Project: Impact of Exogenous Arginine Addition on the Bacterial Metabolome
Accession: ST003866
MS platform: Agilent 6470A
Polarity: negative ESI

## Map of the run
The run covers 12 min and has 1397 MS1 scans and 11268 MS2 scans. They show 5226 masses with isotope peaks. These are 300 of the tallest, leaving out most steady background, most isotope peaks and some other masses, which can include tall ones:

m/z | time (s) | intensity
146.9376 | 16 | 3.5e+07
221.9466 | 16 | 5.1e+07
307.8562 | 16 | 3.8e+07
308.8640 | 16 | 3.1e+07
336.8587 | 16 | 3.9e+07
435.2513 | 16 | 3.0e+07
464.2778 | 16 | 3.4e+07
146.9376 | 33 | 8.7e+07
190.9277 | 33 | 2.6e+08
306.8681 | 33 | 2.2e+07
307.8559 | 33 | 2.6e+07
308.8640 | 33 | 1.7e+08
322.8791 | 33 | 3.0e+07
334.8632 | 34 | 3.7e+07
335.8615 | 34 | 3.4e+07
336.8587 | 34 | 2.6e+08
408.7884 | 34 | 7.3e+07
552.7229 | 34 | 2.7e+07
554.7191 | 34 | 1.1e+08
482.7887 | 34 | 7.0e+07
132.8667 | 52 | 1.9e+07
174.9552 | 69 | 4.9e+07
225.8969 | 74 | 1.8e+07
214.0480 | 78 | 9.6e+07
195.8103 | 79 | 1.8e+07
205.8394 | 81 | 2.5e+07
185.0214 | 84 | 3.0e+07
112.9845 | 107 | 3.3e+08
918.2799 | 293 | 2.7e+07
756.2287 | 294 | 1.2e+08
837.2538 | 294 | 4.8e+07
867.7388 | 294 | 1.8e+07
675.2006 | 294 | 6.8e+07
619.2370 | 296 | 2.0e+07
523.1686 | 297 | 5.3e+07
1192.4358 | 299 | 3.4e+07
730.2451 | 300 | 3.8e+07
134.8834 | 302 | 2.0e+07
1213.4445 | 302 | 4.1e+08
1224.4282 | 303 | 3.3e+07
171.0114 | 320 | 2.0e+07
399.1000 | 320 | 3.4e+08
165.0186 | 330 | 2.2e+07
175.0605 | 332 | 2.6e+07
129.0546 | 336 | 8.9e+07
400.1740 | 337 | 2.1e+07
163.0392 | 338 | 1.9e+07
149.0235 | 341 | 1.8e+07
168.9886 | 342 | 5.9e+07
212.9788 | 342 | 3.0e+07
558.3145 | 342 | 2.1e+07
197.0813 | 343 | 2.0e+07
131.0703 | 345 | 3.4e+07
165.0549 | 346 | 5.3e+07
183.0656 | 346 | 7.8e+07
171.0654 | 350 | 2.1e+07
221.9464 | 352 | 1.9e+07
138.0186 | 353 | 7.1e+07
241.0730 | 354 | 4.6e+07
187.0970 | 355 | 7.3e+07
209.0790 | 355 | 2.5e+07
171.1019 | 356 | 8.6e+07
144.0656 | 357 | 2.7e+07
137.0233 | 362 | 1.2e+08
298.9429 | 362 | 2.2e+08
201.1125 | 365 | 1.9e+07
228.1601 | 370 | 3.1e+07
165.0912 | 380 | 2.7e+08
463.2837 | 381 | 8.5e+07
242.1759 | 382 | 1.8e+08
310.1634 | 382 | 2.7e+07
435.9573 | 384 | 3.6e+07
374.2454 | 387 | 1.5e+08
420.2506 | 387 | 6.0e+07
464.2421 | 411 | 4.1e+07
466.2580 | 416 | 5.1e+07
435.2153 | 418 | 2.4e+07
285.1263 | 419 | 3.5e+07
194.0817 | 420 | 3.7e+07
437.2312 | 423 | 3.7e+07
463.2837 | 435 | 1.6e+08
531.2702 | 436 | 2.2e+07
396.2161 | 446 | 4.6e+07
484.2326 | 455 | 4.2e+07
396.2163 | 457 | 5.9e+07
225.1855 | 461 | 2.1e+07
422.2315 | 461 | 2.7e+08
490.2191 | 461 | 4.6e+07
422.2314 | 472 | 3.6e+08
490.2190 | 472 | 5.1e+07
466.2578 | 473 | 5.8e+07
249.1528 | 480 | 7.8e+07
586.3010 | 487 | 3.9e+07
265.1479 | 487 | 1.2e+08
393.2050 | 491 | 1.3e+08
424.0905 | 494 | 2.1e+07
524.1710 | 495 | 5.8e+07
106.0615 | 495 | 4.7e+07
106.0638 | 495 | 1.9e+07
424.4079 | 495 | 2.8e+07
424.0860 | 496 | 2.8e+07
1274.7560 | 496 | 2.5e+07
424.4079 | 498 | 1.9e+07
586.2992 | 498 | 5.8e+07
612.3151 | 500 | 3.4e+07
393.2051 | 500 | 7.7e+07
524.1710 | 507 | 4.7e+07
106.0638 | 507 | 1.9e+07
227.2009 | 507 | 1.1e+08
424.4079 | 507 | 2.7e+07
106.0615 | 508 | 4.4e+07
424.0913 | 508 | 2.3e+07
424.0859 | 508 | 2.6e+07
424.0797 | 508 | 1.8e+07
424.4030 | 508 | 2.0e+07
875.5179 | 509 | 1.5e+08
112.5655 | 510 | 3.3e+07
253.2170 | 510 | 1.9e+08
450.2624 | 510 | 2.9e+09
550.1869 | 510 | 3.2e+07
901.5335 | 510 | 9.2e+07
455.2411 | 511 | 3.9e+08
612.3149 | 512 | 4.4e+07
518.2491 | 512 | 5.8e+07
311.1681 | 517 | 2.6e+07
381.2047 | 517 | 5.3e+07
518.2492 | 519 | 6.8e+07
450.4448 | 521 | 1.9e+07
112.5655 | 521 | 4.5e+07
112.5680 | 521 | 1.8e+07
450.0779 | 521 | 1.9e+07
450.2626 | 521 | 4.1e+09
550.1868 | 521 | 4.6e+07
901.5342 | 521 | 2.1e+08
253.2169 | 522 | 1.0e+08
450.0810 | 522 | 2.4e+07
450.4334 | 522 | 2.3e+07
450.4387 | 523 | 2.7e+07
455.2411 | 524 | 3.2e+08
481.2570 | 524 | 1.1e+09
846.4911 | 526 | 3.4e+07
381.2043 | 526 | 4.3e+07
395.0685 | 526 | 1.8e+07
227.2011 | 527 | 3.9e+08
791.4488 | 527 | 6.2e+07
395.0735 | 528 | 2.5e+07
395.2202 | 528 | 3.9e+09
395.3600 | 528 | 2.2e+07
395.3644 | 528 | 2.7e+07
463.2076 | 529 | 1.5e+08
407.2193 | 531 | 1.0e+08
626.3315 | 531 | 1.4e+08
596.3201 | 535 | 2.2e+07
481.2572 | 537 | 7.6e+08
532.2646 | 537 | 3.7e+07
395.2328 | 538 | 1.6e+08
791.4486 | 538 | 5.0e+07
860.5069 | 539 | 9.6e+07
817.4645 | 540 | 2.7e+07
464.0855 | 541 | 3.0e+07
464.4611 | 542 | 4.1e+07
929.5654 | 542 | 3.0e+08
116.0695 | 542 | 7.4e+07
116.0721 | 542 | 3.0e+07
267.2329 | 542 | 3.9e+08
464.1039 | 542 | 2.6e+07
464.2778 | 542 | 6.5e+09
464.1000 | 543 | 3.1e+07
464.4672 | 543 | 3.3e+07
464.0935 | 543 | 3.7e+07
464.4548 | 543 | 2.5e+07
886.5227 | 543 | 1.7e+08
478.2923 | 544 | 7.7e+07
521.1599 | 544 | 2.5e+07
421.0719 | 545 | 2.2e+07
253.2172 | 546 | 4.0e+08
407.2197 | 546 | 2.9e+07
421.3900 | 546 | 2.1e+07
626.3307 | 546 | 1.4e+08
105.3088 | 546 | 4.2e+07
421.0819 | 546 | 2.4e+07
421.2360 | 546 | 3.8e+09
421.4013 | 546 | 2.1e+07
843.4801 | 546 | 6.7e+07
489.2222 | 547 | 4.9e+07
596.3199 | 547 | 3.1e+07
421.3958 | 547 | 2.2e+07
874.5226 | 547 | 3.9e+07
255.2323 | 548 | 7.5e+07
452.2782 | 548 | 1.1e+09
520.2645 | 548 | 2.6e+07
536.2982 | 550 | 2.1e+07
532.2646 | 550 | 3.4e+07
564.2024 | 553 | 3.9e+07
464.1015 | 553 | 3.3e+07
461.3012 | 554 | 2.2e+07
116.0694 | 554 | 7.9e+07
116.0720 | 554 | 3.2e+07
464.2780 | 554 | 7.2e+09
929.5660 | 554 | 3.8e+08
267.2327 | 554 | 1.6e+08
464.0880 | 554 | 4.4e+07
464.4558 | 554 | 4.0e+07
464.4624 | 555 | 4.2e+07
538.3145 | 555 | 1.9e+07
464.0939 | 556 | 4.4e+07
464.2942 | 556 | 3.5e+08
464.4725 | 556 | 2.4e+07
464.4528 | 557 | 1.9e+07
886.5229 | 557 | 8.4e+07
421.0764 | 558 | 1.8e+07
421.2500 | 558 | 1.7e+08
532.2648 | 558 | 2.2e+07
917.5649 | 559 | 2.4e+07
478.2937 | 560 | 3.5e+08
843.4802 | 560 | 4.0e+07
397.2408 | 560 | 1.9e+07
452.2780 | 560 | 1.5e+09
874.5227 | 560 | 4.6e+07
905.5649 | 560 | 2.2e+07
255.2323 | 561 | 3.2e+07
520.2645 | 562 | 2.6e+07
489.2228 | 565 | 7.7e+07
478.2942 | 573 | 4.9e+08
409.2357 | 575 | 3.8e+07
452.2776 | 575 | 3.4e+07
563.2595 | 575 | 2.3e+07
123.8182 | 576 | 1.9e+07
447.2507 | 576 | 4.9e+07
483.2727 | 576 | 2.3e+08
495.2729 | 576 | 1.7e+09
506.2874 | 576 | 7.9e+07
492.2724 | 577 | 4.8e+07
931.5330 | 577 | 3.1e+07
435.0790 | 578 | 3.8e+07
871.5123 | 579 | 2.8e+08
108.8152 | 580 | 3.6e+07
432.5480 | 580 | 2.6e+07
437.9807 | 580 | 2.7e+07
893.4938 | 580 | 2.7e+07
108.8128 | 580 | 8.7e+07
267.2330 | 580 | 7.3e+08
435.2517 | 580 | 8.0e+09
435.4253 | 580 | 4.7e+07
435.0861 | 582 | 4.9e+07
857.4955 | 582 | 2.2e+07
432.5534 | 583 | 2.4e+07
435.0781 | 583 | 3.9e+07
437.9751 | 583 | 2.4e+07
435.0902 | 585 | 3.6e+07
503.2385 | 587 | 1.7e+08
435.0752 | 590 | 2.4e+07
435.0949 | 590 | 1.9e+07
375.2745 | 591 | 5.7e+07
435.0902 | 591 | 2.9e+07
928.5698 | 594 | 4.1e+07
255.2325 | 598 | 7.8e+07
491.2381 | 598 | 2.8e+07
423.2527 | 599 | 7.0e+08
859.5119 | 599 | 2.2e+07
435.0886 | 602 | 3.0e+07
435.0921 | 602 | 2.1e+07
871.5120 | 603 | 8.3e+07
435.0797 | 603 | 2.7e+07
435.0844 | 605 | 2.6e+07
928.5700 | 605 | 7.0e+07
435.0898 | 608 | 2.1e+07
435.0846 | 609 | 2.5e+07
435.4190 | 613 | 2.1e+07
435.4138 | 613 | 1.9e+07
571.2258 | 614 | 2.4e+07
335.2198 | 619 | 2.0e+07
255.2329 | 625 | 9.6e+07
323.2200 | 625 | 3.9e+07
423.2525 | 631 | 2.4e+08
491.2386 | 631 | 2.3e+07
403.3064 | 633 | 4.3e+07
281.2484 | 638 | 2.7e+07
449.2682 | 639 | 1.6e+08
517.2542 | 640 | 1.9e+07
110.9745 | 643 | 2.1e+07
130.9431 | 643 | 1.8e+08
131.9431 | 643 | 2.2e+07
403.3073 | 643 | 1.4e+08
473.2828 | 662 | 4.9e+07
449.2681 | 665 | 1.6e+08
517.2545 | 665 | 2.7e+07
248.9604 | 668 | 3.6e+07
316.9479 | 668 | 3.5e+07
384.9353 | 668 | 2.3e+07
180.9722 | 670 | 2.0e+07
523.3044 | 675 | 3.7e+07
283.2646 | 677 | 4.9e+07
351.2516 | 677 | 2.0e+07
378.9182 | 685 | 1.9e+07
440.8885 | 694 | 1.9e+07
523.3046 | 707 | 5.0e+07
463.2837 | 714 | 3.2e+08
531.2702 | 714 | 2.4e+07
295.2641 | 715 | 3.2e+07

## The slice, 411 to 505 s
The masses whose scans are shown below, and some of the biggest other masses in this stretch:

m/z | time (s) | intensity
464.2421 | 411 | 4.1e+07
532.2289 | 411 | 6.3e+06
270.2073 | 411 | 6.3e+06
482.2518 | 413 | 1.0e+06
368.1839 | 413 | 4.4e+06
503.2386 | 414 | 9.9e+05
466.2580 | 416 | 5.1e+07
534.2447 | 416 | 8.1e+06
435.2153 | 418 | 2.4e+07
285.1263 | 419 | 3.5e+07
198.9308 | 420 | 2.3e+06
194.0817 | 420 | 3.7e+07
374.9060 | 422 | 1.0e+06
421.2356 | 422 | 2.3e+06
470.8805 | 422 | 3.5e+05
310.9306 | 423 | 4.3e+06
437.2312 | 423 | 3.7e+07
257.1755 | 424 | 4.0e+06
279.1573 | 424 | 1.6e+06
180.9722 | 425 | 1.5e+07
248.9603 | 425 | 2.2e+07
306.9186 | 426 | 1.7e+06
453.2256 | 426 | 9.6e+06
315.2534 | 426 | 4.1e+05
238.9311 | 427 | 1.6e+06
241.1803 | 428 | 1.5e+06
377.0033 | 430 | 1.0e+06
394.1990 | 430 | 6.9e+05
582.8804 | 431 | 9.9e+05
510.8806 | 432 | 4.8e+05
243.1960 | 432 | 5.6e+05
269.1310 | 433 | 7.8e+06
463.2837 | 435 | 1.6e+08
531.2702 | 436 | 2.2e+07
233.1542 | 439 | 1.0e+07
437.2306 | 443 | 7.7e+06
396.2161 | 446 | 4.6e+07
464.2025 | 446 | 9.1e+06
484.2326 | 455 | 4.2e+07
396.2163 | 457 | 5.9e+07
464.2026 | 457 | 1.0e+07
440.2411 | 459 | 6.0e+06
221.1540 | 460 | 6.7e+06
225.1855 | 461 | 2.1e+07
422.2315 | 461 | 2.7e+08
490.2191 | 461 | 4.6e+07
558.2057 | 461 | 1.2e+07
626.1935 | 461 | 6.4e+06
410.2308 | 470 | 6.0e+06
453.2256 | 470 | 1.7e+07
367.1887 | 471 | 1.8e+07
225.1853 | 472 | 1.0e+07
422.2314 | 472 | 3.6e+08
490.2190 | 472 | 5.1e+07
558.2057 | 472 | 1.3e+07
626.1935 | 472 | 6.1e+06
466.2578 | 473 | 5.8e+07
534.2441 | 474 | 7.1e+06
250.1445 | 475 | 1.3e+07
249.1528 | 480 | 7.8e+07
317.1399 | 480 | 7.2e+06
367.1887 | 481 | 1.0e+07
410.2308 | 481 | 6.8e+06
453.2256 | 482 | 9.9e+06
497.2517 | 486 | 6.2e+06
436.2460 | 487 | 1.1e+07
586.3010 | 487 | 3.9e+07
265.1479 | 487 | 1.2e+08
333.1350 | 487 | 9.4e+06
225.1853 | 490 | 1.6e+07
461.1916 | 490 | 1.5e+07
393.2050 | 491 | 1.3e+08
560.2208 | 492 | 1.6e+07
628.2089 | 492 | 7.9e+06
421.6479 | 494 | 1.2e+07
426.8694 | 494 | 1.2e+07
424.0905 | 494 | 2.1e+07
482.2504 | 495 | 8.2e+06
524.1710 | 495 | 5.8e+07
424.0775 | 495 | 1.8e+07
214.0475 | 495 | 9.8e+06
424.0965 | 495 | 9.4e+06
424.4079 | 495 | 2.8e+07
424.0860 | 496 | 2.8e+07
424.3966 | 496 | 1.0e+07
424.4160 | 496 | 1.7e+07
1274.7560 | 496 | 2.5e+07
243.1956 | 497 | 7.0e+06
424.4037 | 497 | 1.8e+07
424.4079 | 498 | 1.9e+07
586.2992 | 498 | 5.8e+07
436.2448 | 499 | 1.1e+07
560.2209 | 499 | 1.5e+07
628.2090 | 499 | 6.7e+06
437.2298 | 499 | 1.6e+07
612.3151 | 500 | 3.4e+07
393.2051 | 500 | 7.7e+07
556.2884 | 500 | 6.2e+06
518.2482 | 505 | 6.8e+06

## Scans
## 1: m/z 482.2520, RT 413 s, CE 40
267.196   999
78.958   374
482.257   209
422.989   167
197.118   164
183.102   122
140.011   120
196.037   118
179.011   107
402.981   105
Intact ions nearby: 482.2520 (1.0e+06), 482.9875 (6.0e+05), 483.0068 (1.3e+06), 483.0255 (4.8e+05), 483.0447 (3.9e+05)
Ion formula probably C21H41NO9P-. Estimated probability 0.62. Class: Glycerophospholipids.
Assigned peaks: 267.196 C16H27O3-; 197.118 C11H17O3-; 196.037 C5H11NO5P-; 183.102 C10H15O3-; 179.011 C5H8O5P-; 140.011 C2H7NO4P-; 78.958 O3P-

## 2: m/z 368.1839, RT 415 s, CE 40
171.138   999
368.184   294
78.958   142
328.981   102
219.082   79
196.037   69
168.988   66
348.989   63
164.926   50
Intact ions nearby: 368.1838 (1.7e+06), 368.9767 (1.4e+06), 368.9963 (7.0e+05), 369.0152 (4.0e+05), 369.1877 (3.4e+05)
Lipid: LPE 10:0 (C15H32NO7P, [M-H]-).
Assigned peaks: 368.184 C15H31NO7P- precursor; 196.037 C5H11NO5P-; 171.138 C10H19O2-; 78.958 O3P-

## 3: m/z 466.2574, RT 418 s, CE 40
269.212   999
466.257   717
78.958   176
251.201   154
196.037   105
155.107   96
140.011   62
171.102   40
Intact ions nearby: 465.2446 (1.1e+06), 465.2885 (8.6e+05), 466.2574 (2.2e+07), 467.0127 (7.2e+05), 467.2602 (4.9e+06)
Ion formula C21H41NO8P-; adduct and structure open. Estimated probability 0.99. Class: Glycerophospholipids.
Assigned peaks: 466.257 C21H41NO8P- precursor; 269.212 C16H29O3-; 251.201 C16H27O2-; 196.037 C5H11NO5P-; 171.102 C9H15O3-; 155.107 C9H15O2-; 140.011 C2H7NO4P-; 78.958 O3P-

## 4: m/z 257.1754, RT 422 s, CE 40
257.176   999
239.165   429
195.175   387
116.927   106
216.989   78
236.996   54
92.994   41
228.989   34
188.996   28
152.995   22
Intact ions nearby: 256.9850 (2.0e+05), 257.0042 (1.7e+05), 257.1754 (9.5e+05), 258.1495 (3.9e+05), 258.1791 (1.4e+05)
Tentatively Tetradecanedioic acid, O=C(O)CCCCCCCCCCCCC(=O)O or a related isomer (C14H26O4, [M-H]-). Estimated probability 0.51. Class: Fatty Acyls.
Assigned peaks: 257.176 C14H25O4- precursor; 239.165 C14H23O3- (loss of H2O); 195.175 C13H23O- (loss of CH2O3)

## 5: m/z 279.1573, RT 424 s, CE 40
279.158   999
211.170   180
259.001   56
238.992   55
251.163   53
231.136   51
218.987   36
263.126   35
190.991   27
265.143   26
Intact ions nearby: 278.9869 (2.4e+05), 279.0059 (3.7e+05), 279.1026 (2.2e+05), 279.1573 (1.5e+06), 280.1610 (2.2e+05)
Elutes with scan 4, and the two masses fit one molecule, C14H26O4, as [M-H]- there and [M+Na-2H]- here. The ion is then C14H24NaO4-.
Assigned peaks: 279.158 C14H24NaO4- precursor; 265.143 C13H22NaO4- (loss of CH2); 263.126 C13H20NaO4- (loss of CH4); 251.163 C13H24NaO3- (loss of CO); 231.136 C13H20NaO2- (loss of CH4O2); 211.170 C13H23O2- (loss of CHNaO2)

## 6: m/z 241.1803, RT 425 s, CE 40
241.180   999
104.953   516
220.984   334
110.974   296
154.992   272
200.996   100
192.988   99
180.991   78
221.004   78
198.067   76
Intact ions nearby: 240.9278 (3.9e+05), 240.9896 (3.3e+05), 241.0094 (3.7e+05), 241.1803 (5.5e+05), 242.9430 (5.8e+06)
Ion formula probably C14H25O3-. This spectrum alone may not be enough to confirm it. The spectrum may be mixed.

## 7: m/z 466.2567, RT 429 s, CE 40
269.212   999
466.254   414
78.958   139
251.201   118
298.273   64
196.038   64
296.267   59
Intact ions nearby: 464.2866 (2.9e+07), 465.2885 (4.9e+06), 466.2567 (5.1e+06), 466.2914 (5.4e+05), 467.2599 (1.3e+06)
Ion formula C21H41NO8P-; adduct and structure open. Estimated probability 0.99. Class: Glycerophospholipids.
Assigned peaks: 466.254 C21H41NO8P- precursor; 298.273 C18H36NO2-; 269.212 C16H29O3-; 251.201 C16H27O2-; 196.038 C5H11NO5P-; 78.958 O3P-

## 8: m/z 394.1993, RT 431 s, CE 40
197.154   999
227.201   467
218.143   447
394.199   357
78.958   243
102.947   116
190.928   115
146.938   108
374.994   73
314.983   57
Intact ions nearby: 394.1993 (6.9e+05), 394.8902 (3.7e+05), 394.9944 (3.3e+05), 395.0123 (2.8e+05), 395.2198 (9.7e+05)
Lipid: LPE 12:1 (C17H34NO7P, [M-H]-).
Assigned peaks: 394.199 C17H33NO7P- precursor; 197.154 C12H21O2-; 78.958 O3P-

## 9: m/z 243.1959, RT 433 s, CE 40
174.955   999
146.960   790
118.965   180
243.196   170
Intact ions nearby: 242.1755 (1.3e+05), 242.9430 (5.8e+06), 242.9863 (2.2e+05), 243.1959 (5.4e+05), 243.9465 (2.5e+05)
Reads as inorganic or metal-containing ion. Estimated probability 0.80. The spectrum may be mixed.

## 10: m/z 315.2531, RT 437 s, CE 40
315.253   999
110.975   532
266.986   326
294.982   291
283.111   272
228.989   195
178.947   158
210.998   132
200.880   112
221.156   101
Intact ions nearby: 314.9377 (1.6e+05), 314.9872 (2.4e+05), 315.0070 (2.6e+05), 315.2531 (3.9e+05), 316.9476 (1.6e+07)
Ion formula probably C18H35O4-. Some main peaks are unassigned, so the spectrum may be mixed. The spectrum may be mixed.

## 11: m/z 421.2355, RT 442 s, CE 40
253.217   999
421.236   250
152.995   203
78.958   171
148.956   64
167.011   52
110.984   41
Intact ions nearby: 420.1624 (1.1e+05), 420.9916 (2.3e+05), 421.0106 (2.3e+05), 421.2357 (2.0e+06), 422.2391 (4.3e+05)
Ion C20H38O7P-, likely [M-H]- of C20H39O7P; structure open. Estimated probability 0.96. Class: Glycerophospholipids.
Ranked candidates for C20H39O7P [M-H]-: CCCCCCC=CCCCCCCCC(=O)OCC(O)COP(=O)(O)OC (in silico) (17%); CCCCCCC=CCCCCCCCC(=O)OC(CO)COP(=O)(O)OC (in silico) (4%); not listed (79%)
Assigned peaks: 421.236 C20H38O7P- precursor; 253.217 C16H29O2-; 167.011 C4H8O5P-; 152.995 C3H6O5P-; 110.984 CH4O4P-; 78.958 O3P-

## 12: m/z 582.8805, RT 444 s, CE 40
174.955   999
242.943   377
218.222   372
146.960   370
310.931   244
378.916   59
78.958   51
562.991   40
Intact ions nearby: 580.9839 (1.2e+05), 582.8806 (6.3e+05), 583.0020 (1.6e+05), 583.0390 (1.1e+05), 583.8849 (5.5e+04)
Reads as inorganic or metal-containing ion. Estimated probability 0.80.

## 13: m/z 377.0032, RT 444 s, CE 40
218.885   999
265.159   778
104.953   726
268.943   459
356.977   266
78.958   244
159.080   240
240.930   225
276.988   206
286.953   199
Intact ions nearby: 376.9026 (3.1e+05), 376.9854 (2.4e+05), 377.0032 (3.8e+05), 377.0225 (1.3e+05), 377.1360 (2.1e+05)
Reads as inorganic or metal-containing ion. Estimated probability 0.80. The spectrum may be mixed.

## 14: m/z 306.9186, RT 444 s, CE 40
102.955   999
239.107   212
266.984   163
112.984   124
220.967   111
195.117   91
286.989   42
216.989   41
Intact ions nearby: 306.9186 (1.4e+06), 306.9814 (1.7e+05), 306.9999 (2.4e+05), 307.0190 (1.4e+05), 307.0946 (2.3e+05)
Reads as inorganic or metal-containing ion. Estimated probability 0.80.

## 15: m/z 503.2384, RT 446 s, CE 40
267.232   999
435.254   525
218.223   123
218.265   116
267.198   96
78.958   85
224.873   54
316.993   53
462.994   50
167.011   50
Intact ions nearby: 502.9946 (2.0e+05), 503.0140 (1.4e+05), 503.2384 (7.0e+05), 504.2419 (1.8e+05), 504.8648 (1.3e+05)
Probably LPA 18:1, C21H41O7P, as [M-H+HCOONa]-. This ion alone may not settle the call. Estimated probability 0.79.
Assigned peaks: 267.232 C17H31O2-; 78.958 O3P-

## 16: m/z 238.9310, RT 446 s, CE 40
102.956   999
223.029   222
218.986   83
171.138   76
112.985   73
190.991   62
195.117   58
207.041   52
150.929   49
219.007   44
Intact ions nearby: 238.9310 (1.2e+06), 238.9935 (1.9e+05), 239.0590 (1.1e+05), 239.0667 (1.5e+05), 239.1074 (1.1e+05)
Probably not a sample metabolite as such: salt cluster ion, C3H3O6ClNa3-. Estimated probability 0.93.

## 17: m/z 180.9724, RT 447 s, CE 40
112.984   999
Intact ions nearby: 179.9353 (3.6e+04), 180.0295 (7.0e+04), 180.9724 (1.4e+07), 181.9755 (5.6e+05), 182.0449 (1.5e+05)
Reads as inorganic or metal-containing ion. Estimated probability 0.80.

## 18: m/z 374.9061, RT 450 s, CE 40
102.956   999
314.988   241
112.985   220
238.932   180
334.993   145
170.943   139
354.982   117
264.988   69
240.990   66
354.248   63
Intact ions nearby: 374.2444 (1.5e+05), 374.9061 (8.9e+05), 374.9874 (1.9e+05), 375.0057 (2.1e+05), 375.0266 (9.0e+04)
Reads as inorganic or metal-containing ion. This scan alone may not settle the call. Estimated probability 0.78.

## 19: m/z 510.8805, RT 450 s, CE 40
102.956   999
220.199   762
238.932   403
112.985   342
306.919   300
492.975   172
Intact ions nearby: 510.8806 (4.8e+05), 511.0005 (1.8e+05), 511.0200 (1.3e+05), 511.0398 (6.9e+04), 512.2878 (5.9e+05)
Reads as inorganic or metal-containing ion. Estimated probability 0.80.

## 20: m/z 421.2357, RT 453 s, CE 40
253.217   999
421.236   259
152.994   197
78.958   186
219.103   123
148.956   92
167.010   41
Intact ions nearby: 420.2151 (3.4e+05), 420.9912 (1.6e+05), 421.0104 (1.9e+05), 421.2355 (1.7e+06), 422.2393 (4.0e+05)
Ion C20H38O7P-, likely [M-H]- of C20H39O7P; structure open. Estimated probability 0.95. Class: Glycerophospholipids.
Ranked candidates for C20H39O7P [M-H]-: CCCCCCC=CCCCCCCCC(=O)OCC(O)COP(=O)(O)OC (in silico) (17%); CCCCCCC=CCCCCCCCC(=O)OC(CO)COP(=O)(O)OC (in silico) (4%); not listed (79%)
Assigned peaks: 421.236 C20H38O7P- precursor; 253.217 C16H29O2-; 219.103 C13H15O3-; 167.010 C4H8O5P-; 152.994 C3H6O5P-; 78.958 O3P-

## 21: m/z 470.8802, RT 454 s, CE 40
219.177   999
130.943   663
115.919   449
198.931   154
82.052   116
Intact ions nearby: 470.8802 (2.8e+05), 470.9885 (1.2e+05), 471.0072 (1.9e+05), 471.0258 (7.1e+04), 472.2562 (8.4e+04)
Reads as inorganic or metal-containing ion. This scan alone may not settle the call. Estimated probability 0.78. The spectrum may be mixed.

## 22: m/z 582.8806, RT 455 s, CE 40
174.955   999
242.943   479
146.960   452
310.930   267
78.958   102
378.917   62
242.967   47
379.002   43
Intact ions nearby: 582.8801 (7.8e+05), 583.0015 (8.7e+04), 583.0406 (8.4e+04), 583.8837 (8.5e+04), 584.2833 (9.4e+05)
Reads as inorganic or metal-containing ion. Estimated probability 0.80.

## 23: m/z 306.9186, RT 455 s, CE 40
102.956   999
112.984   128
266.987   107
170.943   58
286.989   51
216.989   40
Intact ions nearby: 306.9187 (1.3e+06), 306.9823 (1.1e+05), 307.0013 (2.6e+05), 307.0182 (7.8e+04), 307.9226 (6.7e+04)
Reads as inorganic or metal-containing ion. Estimated probability 0.80.

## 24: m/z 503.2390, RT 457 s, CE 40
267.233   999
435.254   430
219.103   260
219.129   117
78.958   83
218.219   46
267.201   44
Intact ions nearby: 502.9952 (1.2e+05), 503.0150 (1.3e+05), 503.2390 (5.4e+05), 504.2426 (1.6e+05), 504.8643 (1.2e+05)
Probably LPA 18:1, C21H41O7P, as [M-H+HCOONa]-. This ion alone may not settle the call. Estimated probability 0.73.
Assigned peaks: 267.233 C17H31O2-; 219.103 C13H15O3-; 78.958 O3P-

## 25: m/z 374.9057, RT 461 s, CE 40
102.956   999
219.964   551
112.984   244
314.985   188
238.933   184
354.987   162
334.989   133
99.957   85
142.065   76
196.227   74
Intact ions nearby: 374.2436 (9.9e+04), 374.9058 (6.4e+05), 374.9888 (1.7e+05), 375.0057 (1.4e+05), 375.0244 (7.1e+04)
Reads as inorganic or metal-containing ion. This scan alone may not settle the call. Estimated probability 0.78.

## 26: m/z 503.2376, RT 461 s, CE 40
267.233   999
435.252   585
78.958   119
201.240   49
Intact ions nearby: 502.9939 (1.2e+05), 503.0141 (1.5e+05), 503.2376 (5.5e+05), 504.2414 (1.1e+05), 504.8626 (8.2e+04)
Probably LPA 18:1, C21H41O7P, as [M-H+HCOONa]-. This ion alone may not settle the call. Estimated probability 0.84.
Assigned peaks: 267.233 C17H31O2-; 78.958 O3P-

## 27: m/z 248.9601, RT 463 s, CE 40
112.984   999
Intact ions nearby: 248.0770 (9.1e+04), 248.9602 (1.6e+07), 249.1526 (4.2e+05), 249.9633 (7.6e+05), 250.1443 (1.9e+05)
Probably not a sample metabolite as such: salt cluster ion, C4O4F6Na-. Estimated probability 0.97.

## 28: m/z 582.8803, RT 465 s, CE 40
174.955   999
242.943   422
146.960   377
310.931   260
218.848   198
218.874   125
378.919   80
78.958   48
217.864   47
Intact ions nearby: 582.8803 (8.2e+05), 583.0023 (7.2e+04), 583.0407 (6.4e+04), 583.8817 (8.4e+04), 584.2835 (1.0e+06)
Reads as inorganic or metal-containing ion. Estimated probability 0.80.

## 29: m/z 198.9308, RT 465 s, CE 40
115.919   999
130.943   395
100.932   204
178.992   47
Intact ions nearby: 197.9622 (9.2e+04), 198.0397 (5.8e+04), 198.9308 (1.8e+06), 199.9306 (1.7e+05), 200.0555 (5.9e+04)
Reads as inorganic or metal-containing ion. Estimated probability 0.80.

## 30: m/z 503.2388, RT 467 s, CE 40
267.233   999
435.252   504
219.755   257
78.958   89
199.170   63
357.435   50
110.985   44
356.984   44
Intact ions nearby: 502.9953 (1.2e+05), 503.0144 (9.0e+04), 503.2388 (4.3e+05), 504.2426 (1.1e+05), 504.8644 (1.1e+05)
Probably LPA 18:1, C21H41O7P, as [M-H+HCOONa]-. This ion alone may not settle the call. Estimated probability 0.81.
Assigned peaks: 435.252 C21H40O7P- (loss of CHNaO2); 267.233 C17H31O2-; 199.170 C12H23O2-; 78.958 O3P-

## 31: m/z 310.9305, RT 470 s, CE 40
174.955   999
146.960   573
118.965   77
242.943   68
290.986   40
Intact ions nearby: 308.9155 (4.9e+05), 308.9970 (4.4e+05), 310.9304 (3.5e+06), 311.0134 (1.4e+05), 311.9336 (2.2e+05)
Reads as inorganic or metal-containing ion. Estimated probability 0.80.

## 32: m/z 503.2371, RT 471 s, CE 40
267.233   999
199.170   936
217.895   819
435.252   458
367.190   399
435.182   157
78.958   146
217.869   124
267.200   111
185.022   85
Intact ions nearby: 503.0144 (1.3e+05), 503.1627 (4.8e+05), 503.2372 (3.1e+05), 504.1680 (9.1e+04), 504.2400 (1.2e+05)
Probably LPA 18:1, C21H41O7P, as [M-H+HCOONa]-. This ion alone may not settle the call. Estimated probability 0.78. The spectrum may be mixed.
Assigned peaks: 435.252 C21H40O7P- (loss of CHNaO2); 367.190 C16H32O7P-; 267.233 C17H31O2-; 199.170 C12H23O2-; 78.958 O3P-

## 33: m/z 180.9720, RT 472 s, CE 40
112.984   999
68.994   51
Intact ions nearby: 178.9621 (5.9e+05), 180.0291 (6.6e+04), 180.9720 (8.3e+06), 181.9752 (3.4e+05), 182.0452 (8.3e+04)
Reads as inorganic or metal-containing ion. This scan alone may not settle the call. Estimated probability 0.78.

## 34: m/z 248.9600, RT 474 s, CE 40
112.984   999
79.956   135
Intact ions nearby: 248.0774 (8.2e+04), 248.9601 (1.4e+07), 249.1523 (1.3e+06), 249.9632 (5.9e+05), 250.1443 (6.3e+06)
Reads as inorganic or metal-containing ion. Estimated probability 0.80.

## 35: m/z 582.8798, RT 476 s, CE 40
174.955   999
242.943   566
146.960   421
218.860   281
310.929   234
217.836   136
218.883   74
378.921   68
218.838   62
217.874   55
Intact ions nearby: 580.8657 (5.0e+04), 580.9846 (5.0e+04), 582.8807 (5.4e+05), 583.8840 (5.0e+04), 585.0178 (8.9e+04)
Reads as inorganic or metal-containing ion. Estimated probability 0.80.

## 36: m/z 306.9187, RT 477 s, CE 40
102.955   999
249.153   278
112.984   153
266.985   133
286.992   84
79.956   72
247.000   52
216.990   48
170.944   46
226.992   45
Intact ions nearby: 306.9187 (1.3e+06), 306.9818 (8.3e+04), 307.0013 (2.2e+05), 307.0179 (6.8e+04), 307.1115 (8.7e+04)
Reads as inorganic or metal-containing ion. Estimated probability 0.80.

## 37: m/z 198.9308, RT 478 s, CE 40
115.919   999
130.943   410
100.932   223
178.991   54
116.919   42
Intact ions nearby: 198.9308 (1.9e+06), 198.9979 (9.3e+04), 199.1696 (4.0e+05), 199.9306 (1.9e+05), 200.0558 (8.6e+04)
Reads as inorganic or metal-containing ion. Estimated probability 0.80.

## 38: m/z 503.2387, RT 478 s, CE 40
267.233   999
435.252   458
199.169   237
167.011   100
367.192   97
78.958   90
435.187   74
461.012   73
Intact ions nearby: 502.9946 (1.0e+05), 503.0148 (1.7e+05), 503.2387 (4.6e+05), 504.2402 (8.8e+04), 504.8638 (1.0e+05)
Probably LPA 18:1, C21H41O7P, as [M-H+HCOONa]-. This ion alone may not settle the call. Estimated probability 0.75. The spectrum may be mixed.
Assigned peaks: 435.252 C21H40O7P- (loss of CHNaO2); 267.233 C17H31O2-; 199.169 C12H23O2-; 78.958 O3P-

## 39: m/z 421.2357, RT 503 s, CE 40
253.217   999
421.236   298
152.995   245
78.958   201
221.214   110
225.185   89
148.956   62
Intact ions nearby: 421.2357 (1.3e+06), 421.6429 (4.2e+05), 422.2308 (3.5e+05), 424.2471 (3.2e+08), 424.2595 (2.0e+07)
Ion C20H38O7P-, likely [M-H]- of C20H39O7P; structure open. Estimated probability 0.95. Class: Glycerophospholipids.
Ranked candidates for C20H39O7P [M-H]-: CCCCCCC=CCCCCCCCC(=O)OCC(O)COP(=O)(O)OC (in silico) (17%); CCCCCCC=CCCCCCCCC(=O)OC(CO)COP(=O)(O)OC (in silico) (4%); not listed (79%)
Assigned peaks: 421.236 C20H38O7P- precursor; 253.217 C16H29O2-; 225.185 C14H25O2-; 152.995 C3H6O5P-; 78.958 O3P-

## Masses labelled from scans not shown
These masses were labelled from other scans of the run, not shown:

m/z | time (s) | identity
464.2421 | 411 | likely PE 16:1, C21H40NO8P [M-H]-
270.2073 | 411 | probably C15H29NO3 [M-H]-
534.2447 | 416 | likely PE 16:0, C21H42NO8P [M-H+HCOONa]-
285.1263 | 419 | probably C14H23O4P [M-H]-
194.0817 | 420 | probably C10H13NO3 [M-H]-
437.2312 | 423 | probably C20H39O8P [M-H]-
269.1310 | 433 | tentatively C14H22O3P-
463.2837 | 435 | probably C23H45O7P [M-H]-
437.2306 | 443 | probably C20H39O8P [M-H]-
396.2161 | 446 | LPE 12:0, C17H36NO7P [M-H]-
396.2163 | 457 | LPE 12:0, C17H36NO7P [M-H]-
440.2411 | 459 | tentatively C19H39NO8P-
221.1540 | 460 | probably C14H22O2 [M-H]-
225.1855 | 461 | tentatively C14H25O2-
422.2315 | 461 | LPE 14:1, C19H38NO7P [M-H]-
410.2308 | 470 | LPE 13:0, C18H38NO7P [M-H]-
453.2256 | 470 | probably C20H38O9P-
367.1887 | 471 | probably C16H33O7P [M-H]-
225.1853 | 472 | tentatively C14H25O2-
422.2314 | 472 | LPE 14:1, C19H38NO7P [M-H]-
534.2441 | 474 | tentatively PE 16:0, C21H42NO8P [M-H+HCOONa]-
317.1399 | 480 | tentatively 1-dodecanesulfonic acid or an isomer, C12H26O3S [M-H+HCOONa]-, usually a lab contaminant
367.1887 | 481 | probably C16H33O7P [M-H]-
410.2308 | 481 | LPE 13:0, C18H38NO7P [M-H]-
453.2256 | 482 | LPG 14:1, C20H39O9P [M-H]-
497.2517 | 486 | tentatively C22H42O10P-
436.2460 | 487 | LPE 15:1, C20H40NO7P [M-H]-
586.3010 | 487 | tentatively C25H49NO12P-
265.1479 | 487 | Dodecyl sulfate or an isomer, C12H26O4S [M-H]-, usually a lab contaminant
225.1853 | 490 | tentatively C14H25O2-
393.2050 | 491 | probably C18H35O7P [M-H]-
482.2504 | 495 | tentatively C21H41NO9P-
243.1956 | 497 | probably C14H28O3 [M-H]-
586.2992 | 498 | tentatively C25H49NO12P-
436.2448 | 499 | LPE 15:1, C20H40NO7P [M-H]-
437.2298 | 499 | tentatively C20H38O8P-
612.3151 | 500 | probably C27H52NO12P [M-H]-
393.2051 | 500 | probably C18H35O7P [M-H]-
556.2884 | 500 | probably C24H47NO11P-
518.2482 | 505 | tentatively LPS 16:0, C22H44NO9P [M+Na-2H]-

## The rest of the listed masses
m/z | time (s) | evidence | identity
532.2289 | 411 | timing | probably [M-H+HCOONa]- of the molecule that gives 464.2421 (likely PE 16:1)
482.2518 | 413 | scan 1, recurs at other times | tentatively C21H41NO9P- (perhaps background, or a peak's tail)
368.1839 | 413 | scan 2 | LPE 10:0, C15H32NO7P [M-H]-
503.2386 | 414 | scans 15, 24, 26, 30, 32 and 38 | likely LPA 18:1, C21H41O7P [M-H+HCOONa]-
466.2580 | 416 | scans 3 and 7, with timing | probably [M-H]- of the molecule that gives 534.2447 (likely PE 16:0)
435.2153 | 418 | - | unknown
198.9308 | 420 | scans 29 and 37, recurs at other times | probably an inorganic or metal-containing ion (perhaps background, or a peak's tail)
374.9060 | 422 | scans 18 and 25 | probably an inorganic or metal-containing ion
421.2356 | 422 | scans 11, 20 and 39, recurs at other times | probably C20H39O7P [M-H]- (perhaps background, or a peak's tail)
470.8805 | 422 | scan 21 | probably an inorganic or metal-containing ion
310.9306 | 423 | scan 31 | probably an inorganic or metal-containing ion
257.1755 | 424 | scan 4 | tentatively Tetradecanedioic acid or an isomer, C14H26O4 [M-H]-
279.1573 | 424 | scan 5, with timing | probably [M+Na-2H]- of the molecule that gives 257.1755 (tentatively Tetradecanedioic acid or an isomer)
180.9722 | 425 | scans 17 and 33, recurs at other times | probably an inorganic or metal-containing ion (perhaps background, or a peak's tail)
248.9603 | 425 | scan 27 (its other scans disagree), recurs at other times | probably a salt cluster ion (perhaps background, or a peak's tail)
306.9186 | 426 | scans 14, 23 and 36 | probably an inorganic or metal-containing ion
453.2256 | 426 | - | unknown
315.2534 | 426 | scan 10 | tentatively C18H35O4- (the spectrum may be mixed)
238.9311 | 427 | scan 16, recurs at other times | probably a salt cluster ion (perhaps background, or a peak's tail)
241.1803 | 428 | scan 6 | tentatively C14H25O3- (the spectrum may be mixed)
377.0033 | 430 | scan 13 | probably an inorganic or metal-containing ion
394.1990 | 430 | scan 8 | LPE 12:1, C17H34NO7P [M-H]-
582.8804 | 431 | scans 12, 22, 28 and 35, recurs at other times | probably an inorganic or metal-containing ion (perhaps background, or a peak's tail)
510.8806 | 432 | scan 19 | probably an inorganic or metal-containing ion
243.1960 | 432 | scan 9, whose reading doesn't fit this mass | unknown
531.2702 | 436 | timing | probably [M-H+HCOONa]- of the molecule that gives 463.2837 (C23H45O7P)
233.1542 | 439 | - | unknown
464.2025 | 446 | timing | probably [M-H+HCOONa]- of the molecule that gives 396.2161 (LPE 12:0)
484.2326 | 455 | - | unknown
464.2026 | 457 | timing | probably [M-H+HCOONa]- of the molecule that gives 396.2163 (LPE 12:0)
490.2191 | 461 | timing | probably [M-H+HCOONa]- of the molecule that gives 422.2315 (LPE 14:1)
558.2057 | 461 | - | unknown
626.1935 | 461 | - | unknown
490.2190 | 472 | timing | probably [M-H+HCOONa]- of the molecule that gives 422.2314 (LPE 14:1)
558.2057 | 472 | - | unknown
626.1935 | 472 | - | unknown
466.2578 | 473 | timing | probably [M-H]- of the molecule that gives 534.2441 (tentatively PE 16:0)
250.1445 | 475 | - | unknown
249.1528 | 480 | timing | probably [M-H]- of the molecule that gives 317.1399 (tentatively 1-dodecanesulfonic acid or an isomer), usually a lab contaminant
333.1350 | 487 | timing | probably [M-H+HCOONa]- of the molecule that gives 265.1479 (Dodecyl sulfate or an isomer), usually a lab contaminant
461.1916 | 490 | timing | probably [M-H+HCOONa]- of the molecule that gives 393.2050 (C18H35O7P)
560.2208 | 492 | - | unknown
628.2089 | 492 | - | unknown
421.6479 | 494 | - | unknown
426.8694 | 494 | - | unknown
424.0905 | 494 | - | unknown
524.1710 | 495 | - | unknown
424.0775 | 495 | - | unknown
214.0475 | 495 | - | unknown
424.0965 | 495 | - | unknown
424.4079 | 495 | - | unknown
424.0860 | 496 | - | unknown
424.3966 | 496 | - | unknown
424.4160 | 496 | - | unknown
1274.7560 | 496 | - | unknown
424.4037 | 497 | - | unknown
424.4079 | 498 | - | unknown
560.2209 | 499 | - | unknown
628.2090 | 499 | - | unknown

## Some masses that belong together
- At 411 s, 2 masses probably come from one molecule, likely PE 16:1 (C21H40NO8P): 464.2421 [M-H]- and 532.2289 [M-H+HCOONa]-.
- At 416 s, 2 masses probably come from one molecule, likely PE 16:0 (C21H42NO8P): 534.2447 [M-H+HCOONa]- and 466.2580 [M-H]-.
- At 424 s, 2 masses probably come from one molecule, tentatively Tetradecanedioic acid or an isomer (C14H26O4): 257.1755 [M-H]- and 279.1573 [M+Na-2H]-.
- At 435 s, 2 masses probably come from one molecule, C23H45O7P: 463.2837 [M-H]- and 531.2702 [M-H+HCOONa]-.
- At 446 s, 2 masses probably come from one molecule, LPE 12:0 (C17H36NO7P): 396.2161 [M-H]- and 464.2025 [M-H+HCOONa]-.
- At 457 s, 2 masses probably come from one molecule, LPE 12:0 (C17H36NO7P): 396.2163 [M-H]- and 464.2026 [M-H+HCOONa]-.
- At 461 s, 2 masses probably come from one molecule, LPE 14:1 (C19H38NO7P): 422.2315 [M-H]- and 490.2191 [M-H+HCOONa]-.
- At 472 s, 2 masses probably come from one molecule, LPE 14:1 (C19H38NO7P): 422.2314 [M-H]- and 490.2190 [M-H+HCOONa]-.
- At 474 s, 2 masses probably come from one molecule, tentatively PE 16:0 (C21H42NO8P): 534.2441 [M-H+HCOONa]- and 466.2578 [M-H]-.
- At 480 s, 2 masses probably come from one molecule, tentatively 1-dodecanesulfonic acid or an isomer (C12H26O3S), usually a lab contaminant: 317.1399 [M-H+HCOONa]- and 249.1528 [M-H]-.
- At 487 s, 2 masses probably come from one molecule, Dodecyl sulfate or an isomer (C12H26O4S), usually a lab contaminant: 265.1479 [M-H]- and 333.1350 [M-H+HCOONa]-.
- At 491 s, 2 masses probably come from one molecule, C18H35O7P: 393.2050 [M-H]- and 461.1916 [M-H+HCOONa]-.